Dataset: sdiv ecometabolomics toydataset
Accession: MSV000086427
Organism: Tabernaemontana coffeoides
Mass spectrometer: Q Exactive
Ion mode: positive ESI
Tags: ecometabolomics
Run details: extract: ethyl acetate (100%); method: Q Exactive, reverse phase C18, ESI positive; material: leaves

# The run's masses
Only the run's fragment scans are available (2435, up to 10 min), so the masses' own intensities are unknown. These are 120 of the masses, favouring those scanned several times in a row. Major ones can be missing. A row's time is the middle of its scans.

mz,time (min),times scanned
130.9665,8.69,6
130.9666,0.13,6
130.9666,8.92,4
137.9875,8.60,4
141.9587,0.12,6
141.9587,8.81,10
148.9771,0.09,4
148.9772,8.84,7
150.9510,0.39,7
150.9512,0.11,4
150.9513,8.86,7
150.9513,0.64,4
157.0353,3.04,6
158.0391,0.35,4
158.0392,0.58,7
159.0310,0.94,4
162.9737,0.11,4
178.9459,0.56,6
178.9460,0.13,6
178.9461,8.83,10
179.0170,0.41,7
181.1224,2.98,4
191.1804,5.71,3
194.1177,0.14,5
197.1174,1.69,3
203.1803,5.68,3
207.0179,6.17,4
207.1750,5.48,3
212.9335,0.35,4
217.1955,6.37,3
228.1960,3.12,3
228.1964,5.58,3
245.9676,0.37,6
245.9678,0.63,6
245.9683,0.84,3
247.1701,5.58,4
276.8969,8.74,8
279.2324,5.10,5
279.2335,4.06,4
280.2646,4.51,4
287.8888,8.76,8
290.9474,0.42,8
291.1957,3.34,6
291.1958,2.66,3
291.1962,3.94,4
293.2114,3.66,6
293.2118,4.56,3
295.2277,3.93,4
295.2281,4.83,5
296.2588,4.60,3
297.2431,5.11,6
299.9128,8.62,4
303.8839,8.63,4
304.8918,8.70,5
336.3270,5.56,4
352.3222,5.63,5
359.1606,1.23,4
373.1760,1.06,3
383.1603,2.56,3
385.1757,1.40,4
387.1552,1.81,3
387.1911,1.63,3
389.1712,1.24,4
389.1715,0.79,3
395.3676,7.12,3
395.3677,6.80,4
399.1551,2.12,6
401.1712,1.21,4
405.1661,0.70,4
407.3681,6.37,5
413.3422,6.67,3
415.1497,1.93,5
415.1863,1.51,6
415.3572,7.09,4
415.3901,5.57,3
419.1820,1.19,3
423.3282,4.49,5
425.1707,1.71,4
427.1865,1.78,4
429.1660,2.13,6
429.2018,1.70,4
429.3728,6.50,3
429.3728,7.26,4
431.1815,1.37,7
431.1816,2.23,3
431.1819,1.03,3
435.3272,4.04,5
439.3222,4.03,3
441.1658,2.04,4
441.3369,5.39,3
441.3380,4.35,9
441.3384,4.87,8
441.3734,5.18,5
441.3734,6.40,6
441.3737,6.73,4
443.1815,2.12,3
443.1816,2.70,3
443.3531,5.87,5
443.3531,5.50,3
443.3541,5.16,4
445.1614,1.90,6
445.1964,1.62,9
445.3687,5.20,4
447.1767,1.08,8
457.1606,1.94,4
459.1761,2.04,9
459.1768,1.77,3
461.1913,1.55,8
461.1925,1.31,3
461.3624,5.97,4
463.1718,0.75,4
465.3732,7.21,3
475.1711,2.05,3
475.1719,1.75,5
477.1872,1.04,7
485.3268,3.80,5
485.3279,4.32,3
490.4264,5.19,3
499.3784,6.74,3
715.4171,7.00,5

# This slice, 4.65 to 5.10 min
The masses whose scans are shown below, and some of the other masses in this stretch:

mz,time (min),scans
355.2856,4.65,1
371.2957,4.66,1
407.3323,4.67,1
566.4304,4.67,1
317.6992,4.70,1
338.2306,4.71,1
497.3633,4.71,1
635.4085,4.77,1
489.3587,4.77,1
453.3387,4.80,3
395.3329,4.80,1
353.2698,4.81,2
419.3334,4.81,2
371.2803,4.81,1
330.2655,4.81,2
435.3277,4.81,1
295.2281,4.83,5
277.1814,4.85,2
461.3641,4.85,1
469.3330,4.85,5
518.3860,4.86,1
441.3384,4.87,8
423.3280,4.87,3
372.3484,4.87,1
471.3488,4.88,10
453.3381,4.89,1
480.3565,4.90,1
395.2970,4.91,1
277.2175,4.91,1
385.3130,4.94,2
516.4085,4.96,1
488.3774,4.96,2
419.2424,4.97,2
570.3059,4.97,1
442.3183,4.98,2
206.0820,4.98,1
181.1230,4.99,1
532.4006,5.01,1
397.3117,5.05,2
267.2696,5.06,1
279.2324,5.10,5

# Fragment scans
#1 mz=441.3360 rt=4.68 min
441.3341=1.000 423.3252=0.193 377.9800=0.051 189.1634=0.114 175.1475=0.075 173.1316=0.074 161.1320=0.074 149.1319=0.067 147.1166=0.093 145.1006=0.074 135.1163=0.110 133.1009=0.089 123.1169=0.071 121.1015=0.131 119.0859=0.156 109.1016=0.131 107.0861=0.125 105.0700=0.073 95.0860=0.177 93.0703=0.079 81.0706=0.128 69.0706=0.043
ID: Assigned product ions: 423.3252 C29H43O2+, 119.0859 C9H11+, 109.1016 C8H13+, 107.0861 C8H11+, 95.0860 C7H11+, 81.0706 C6H9+. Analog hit: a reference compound | CC(=CCCC(C)C1CCC2(C)C3=CCC4C(C)(C)C(=O)CCC4(C)C3CCC12C)C(=O)O | [M+H]+ | delta -14.0157 | -CH2. 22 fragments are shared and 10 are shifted. Formula C29H44O3, [M+H]+. Likely change: one CH2 fewer (demethylated form or lower homolog). Treat the relationship as a lead only.

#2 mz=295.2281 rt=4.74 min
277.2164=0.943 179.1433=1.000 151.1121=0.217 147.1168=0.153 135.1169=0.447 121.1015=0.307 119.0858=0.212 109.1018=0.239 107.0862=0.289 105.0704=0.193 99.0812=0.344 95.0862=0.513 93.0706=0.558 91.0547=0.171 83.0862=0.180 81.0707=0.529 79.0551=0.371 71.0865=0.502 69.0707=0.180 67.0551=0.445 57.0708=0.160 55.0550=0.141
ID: Assigned ions: 277.2164 C18H29O2+, 179.1433 C12H19O+, 95.0862 C7H11+, 93.0706 C7H9+, 81.0707 C6H9+, 71.0865 C5H11+. Tentative composition C18H31O3+. (p = 0.80)

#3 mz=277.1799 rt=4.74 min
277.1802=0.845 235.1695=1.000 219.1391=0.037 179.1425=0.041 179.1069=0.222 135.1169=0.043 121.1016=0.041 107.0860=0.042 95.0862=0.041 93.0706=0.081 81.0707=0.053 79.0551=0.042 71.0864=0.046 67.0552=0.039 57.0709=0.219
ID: Assigned product ions: 235.1695 C15H23O2+, 179.1069 C11H15O2+, 93.0706 C7H9+, 57.0709 C4H9+. The ion is C17H25O3+. (p = 1.00)

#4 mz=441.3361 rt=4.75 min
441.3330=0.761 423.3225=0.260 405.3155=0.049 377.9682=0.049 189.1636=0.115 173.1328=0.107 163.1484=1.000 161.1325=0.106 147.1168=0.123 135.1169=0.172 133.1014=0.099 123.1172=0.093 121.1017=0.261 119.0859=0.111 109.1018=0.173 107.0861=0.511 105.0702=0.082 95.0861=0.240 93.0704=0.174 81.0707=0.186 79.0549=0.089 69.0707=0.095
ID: Assigned ions: 163.1484 C12H19+, 107.0861 C8H11+, 95.0861 C7H11+. Level 4: C29H45O3+.

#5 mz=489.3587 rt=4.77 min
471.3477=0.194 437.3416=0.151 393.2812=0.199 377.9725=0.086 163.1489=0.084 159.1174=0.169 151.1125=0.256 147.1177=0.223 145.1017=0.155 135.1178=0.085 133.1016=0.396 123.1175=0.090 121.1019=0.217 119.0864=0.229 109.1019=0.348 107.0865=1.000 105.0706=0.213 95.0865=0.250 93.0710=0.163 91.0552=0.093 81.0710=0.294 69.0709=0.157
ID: Assigned ions: 151.1125 C10H15O+, 133.1016 C10H13+, 109.1019 C8H13+, 107.0865 C8H11+, 95.0865 C7H11+, 81.0710 C6H9+. The ion is C30H49O5+. (p = 1.00) Class: Prenol lipids.

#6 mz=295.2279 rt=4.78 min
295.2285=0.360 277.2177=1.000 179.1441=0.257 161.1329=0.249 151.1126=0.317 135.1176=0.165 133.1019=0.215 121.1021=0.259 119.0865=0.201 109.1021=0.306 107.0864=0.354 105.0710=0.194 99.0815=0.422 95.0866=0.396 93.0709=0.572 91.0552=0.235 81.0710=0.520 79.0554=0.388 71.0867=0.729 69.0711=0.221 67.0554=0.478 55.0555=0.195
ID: Fragment formulas: 277.2177 C18H29O2+, 99.0815 C6H11O+, 93.0709 C7H9+, 81.0710 C6H9+, 71.0867 C5H11+, 67.0554 C5H7+. The ion is C18H31O3+. (p = 1.00)

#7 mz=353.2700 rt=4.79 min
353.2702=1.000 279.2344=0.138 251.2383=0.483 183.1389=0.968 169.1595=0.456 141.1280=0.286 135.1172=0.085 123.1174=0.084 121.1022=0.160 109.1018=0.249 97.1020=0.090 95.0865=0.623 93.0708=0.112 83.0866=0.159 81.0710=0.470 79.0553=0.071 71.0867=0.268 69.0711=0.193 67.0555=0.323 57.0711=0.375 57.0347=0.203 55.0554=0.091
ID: Assigned product ions: 251.2383 C17H31O+, 183.1389 C11H19O2+, 169.1595 C11H21O+, 95.0865 C7H11+, 81.0710 C6H9+, 57.0711 C4H9+. The ion is C21H37O4+. (p = 1.00)

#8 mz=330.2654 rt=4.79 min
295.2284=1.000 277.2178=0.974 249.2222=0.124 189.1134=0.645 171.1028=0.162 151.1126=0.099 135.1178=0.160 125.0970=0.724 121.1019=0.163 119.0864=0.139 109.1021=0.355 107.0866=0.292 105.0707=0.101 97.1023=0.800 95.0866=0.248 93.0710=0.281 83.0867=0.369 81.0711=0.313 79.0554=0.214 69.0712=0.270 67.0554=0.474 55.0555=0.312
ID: Fragments: 295.2284 C18H31O3+, 277.2178 C18H29O2+, 189.1134 C9H17O4+, 125.0970 C8H13O+, 97.1023 C7H13+, 67.0554 C5H7+. Likely formula C18H32O4 ([M+NH4]+, ion C18H36NO4+). (p = 0.98)

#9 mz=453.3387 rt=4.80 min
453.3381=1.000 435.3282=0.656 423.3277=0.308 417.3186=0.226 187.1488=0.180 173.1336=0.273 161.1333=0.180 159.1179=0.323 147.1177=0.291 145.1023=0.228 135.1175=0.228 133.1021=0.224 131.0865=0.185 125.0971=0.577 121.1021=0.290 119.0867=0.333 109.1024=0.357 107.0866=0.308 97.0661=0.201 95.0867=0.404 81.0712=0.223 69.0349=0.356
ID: Fragments: 435.3282 C30H43O2+, 125.0971 C8H13O+, 109.1024 C8H13+, 95.0867 C7H11+. The ion is C30H45O3+. (p = 0.99)

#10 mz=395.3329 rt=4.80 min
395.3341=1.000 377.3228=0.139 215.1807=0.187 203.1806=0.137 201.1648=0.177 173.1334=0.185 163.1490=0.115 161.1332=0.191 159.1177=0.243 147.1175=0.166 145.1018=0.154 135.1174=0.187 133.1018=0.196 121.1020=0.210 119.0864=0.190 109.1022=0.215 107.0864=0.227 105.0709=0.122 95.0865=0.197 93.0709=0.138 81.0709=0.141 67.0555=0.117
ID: Fragment formulas: 159.1177 C12H15+, 109.1022 C8H13+, 107.0864 C8H11+, 95.0865 C7H11+. The ion is C28H43O+. (p = 0.99)

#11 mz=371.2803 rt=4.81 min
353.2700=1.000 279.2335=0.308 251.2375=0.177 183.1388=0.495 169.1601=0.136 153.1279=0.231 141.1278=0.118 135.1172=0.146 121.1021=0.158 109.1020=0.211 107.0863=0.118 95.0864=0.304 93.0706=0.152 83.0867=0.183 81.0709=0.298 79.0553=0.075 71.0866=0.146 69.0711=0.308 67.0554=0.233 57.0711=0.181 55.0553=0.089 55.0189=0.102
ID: Losses from the precursor: H2O to 353.2700. Fragment formulas: 353.2700 C21H37O4+, 279.2335 C18H31O2+, 183.1388 C11H19O2+, 95.0864 C7H11+, 81.0709 C6H9+, 69.0711 C5H9+. A weak lead: MG 18:2;O, C21H38O5, [M+H]+. (p = 0.63)

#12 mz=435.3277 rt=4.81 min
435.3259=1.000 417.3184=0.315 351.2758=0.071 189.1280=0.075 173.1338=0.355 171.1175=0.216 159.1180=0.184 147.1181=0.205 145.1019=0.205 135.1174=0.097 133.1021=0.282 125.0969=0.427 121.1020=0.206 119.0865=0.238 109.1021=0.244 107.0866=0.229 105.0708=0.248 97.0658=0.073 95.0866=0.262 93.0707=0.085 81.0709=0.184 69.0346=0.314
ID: Assigned ions: 173.1338 C13H17+, 125.0969 C8H13O+. Tentative composition C30H43O2+. (p = 0.86)

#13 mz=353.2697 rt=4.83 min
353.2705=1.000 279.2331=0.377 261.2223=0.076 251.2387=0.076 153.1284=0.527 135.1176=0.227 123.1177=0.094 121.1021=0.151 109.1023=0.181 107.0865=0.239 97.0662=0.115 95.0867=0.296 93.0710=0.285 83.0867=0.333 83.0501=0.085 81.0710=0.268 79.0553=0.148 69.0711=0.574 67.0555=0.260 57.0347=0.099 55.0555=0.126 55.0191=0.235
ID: Elutes with scan 11, and together they fit one molecule, C21H38O5, as [M+H]+ there and [M+H-H2O]+ here. That would make the ion C21H37O4+.

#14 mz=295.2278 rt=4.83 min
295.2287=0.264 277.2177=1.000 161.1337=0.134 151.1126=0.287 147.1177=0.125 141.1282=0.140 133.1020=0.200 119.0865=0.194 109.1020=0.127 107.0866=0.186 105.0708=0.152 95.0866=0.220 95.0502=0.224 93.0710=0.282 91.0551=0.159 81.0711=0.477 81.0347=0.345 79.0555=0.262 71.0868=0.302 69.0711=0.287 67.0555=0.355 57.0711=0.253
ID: Comes out with scan 8, and the two masses fit one molecule, C18H32O4, as [M+NH4]+ there and [M+H-H2O]+ here. So this ion is probably C18H31O3+.

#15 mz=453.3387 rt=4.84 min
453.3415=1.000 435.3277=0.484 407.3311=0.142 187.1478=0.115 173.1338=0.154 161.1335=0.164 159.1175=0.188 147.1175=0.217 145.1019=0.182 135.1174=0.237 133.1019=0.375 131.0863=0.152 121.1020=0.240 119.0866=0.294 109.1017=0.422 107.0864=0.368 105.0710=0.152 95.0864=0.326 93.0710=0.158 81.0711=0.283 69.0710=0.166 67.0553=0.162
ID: The ion is C30H45O3+. (p = 1.00)

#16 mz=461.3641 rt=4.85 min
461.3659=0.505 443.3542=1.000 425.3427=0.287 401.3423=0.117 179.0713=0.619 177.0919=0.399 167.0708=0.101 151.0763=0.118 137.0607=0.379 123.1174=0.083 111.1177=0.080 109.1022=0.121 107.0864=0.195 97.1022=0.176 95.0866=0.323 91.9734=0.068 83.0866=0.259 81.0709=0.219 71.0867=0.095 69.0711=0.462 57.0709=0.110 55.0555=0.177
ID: Fragment formulas: 443.3542 C29H47O3+, 179.0713 C10H11O3+, 69.0711 C5H9+. The ion is C29H49O4+. (p = 1.00) Class: Prenol lipids.

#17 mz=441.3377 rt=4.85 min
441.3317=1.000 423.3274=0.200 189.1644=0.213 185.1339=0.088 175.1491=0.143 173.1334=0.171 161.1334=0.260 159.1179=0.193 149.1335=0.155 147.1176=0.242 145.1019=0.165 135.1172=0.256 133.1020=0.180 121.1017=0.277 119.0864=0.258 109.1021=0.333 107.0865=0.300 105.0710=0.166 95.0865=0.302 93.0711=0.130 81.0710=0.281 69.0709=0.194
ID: Assigned ions: 109.1021 C8H13+, 107.0865 C8H11+, 95.0865 C7H11+, 81.0710 C6H9+. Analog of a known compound (CC(=CCCC(C)C1CCC2(C)C3=CCC4C(C)(C)C(=O)CCC4(C)C3CCC12C)C(=O)O); mass difference -14.0157, -CH2. 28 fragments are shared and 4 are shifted. Ion C29H45O3+, neutral C29H44O3. Most simply one CH2 fewer (demethylated form or lower homolog), position undetermined. The formula is firmer than the structure.

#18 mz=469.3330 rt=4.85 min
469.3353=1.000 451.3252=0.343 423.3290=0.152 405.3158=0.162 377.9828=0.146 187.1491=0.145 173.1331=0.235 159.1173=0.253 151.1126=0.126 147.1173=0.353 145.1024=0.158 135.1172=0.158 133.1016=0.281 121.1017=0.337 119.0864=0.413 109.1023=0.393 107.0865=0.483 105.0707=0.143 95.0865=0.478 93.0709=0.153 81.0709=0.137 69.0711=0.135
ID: Assigned product ions: 107.0865 C8H11+, 95.0865 C7H11+. Likely formula C30H44O4 ([M+H]+, ion C30H45O4+). (p = 0.81) Class: Prenol lipids.

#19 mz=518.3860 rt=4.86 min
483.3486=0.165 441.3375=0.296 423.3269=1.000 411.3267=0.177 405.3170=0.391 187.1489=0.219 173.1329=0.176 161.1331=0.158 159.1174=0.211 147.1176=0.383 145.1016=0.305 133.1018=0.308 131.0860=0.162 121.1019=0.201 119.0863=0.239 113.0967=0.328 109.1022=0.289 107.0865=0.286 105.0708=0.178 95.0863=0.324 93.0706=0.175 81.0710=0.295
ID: Likely formula C31H48O5 ([M+NH4]+, ion C31H52NO5+). (p = 0.98)

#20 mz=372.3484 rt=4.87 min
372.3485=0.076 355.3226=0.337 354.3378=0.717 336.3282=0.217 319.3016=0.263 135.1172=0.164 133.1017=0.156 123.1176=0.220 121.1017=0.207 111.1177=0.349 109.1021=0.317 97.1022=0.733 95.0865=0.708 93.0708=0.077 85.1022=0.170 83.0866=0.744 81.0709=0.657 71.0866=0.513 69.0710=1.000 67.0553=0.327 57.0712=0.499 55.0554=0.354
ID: Assigned ions: 354.3378 C22H44NO2+, 97.1022 C7H13+, 95.0865 C7H11+, 83.0866 C6H11+, 81.0709 C6H9+, 69.0710 C5H9+. The ion is C22H46NO3+. (p = 0.99)

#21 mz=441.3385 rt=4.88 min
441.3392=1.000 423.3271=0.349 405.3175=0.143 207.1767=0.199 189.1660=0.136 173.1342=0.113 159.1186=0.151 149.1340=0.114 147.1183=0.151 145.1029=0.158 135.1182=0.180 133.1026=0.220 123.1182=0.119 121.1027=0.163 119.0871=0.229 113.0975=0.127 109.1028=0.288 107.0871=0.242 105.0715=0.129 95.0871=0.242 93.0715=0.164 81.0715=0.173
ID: Assigned ions: 423.3271 C29H43O2+, 133.1026 C10H13+, 119.0871 C9H11+, 109.1028 C8H13+, 107.0871 C8H11+, 95.0871 C7H11+. Level 3: related to the [M+H]+ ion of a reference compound, CC(=CCCC(C)C1CCC2(C)C3=CCC4C(C)(C)C(=O)CCC4(C)C3CCC12C)C(=O)O, with -CH2 (-14.0157 Da). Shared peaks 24, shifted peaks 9. Likely C29H44O3, observed as [M+H]+. Suggests one CH2 fewer (demethylated form or lower homolog). Treat the relationship as a lead only.

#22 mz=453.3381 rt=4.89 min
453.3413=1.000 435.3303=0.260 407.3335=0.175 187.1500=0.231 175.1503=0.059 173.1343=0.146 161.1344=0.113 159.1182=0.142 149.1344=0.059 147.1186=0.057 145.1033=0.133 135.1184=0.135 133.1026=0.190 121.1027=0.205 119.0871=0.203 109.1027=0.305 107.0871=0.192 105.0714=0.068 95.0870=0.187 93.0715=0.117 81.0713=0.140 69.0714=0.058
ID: Fragment formulas: 435.3303 C30H43O2+, 187.1500 C14H19+, 119.0871 C9H11+, 109.1027 C8H13+. The ion is C30H45O3+. (p = 1.00) Class: Prenol lipids.

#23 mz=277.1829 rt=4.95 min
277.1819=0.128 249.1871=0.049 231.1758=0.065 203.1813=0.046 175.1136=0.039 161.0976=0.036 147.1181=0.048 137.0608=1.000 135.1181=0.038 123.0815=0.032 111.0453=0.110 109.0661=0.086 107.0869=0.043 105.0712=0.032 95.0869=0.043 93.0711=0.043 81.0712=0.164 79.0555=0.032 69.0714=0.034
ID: Assigned product ions: 137.0608 C8H9O2+, 81.0712 C6H9+. The ion is C17H25O3+. (p = 1.00)

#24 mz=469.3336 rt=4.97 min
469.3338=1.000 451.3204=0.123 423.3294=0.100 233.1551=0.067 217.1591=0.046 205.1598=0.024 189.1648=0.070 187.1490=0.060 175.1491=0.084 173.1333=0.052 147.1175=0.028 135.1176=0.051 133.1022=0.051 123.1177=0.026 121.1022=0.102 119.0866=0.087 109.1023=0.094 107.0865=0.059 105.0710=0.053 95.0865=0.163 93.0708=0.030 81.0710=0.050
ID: Assigned product ions: 451.3204 C30H43O3+, 423.3294 C29H43O2+, 109.1023 C8H13+, 95.0865 C7H11+. The ion is C30H45O4+. (p = 1.00) Class: Prenol lipids. May be an in-source fragment.

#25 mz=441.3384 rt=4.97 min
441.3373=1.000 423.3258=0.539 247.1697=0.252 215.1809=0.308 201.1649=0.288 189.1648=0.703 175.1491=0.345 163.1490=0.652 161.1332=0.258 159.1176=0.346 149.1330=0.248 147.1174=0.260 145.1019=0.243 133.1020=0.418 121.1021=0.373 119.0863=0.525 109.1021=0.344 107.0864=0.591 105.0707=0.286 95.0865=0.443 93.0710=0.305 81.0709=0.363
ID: Peaks explained: 423.3258 C29H43O2+, 189.1648 C14H21+, 163.1490 C12H19+, 107.0864 C8H11+. The ion is C29H45O3+. (p = 1.00) Class: Prenol lipids.

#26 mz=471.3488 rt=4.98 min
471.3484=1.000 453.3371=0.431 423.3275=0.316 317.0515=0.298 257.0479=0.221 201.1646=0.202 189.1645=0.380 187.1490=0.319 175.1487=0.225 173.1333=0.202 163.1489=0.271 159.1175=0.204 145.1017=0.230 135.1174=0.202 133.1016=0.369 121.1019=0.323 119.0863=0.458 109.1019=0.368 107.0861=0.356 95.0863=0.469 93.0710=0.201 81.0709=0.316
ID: Assigned ions: 453.3371 C30H45O3+, 189.1645 C14H21+, 133.1016 C10H13+, 119.0863 C9H11+, 109.1019 C8H13+, 95.0863 C7H11+. The ion is C30H47O4+. (p = 1.00) Class: Prenol lipids.

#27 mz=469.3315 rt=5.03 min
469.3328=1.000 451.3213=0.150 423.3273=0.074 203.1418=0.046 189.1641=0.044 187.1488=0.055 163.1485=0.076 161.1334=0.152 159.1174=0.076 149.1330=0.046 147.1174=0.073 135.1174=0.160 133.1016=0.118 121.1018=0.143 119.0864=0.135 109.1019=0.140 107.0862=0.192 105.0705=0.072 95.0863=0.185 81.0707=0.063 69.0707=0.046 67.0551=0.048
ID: Assigned product ions: 135.1174 C10H15+, 107.0862 C8H11+, 95.0863 C7H11+. The ion is C30H45O4+. (p = 1.00) Class: Prenol lipids. May be an in-source fragment.

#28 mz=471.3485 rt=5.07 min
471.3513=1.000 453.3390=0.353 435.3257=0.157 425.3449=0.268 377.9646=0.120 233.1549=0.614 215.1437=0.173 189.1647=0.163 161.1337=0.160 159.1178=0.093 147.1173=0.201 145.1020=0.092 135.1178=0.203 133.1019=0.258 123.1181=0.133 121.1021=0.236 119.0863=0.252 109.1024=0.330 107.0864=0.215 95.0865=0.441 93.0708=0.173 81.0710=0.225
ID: Fragment formulas: 453.3390 C30H45O3+, 425.3449 C29H45O2+, 233.1549 C15H21O2+, 133.1019 C10H13+, 109.1024 C8H13+, 95.0865 C7H11+. The ion is C30H47O4+. (p = 1.00)

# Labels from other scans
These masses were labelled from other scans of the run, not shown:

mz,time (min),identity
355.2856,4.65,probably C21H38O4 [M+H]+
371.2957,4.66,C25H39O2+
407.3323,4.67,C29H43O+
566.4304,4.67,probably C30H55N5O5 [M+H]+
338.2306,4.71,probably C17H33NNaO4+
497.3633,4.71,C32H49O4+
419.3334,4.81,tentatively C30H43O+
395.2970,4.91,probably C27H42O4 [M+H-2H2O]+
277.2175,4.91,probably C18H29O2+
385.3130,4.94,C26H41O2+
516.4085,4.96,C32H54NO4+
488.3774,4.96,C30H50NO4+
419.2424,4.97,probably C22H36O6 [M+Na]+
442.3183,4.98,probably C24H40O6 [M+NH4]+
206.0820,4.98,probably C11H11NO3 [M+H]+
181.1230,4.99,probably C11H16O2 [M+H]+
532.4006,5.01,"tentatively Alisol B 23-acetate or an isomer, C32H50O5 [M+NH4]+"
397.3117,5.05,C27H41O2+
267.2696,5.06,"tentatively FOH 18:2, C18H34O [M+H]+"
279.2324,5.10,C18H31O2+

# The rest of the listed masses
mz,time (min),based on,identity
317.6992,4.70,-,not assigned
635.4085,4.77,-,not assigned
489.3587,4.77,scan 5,C30H49O5+
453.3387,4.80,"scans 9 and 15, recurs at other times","C30H45O3+ (perhaps background, or a peak's tail)"
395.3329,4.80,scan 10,C28H43O+
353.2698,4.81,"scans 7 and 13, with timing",probably [M+H-H2O]+ of the molecule that gives 371.2803 (tentatively MG 18:2;O)
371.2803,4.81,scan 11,"tentatively MG 18:2;O, C21H38O5 [M+H]+"
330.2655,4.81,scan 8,probably C18H32O4 [M+NH4]+
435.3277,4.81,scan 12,tentatively C30H43O2+
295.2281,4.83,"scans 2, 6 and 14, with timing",probably [M+H-H2O]+ of the molecule that gives 330.2655 (C18H32O4)
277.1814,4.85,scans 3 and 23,C17H25O3+
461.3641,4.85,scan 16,C29H49O4+
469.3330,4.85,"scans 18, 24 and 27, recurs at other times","probably C30H44O4 [M+H]+ (perhaps background, or a peak's tail)"
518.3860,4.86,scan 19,probably C31H48O5 [M+NH4]+
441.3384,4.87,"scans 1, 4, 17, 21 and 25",probably C29H44O3 [M+H]+
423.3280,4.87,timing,probably [M+H-H2O]+ of the molecule that gives 441.3384 (C29H44O3)
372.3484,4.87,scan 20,C22H46NO3+
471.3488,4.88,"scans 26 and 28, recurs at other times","C30H47O4+ (perhaps background, or a peak's tail)"
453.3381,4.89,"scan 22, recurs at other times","C30H45O3+ (perhaps background, or a peak's tail)"
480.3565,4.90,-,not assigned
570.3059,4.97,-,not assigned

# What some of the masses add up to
- At 4.81 min, 2 masses probably come from one molecule, tentatively MG 18:2;O (C21H38O5): 371.2803 [M+H]+ and 353.2698 [M+H-H2O]+.
- At 4.81 min, 2 masses probably come from one molecule, C18H32O4: 330.2655 [M+NH4]+ and 295.2281 [M+H-H2O]+.
- At 4.87 min, 2 masses probably come from one molecule, C29H44O3: 441.3384 [M+H]+ and 423.3280 [M+H-H2O]+.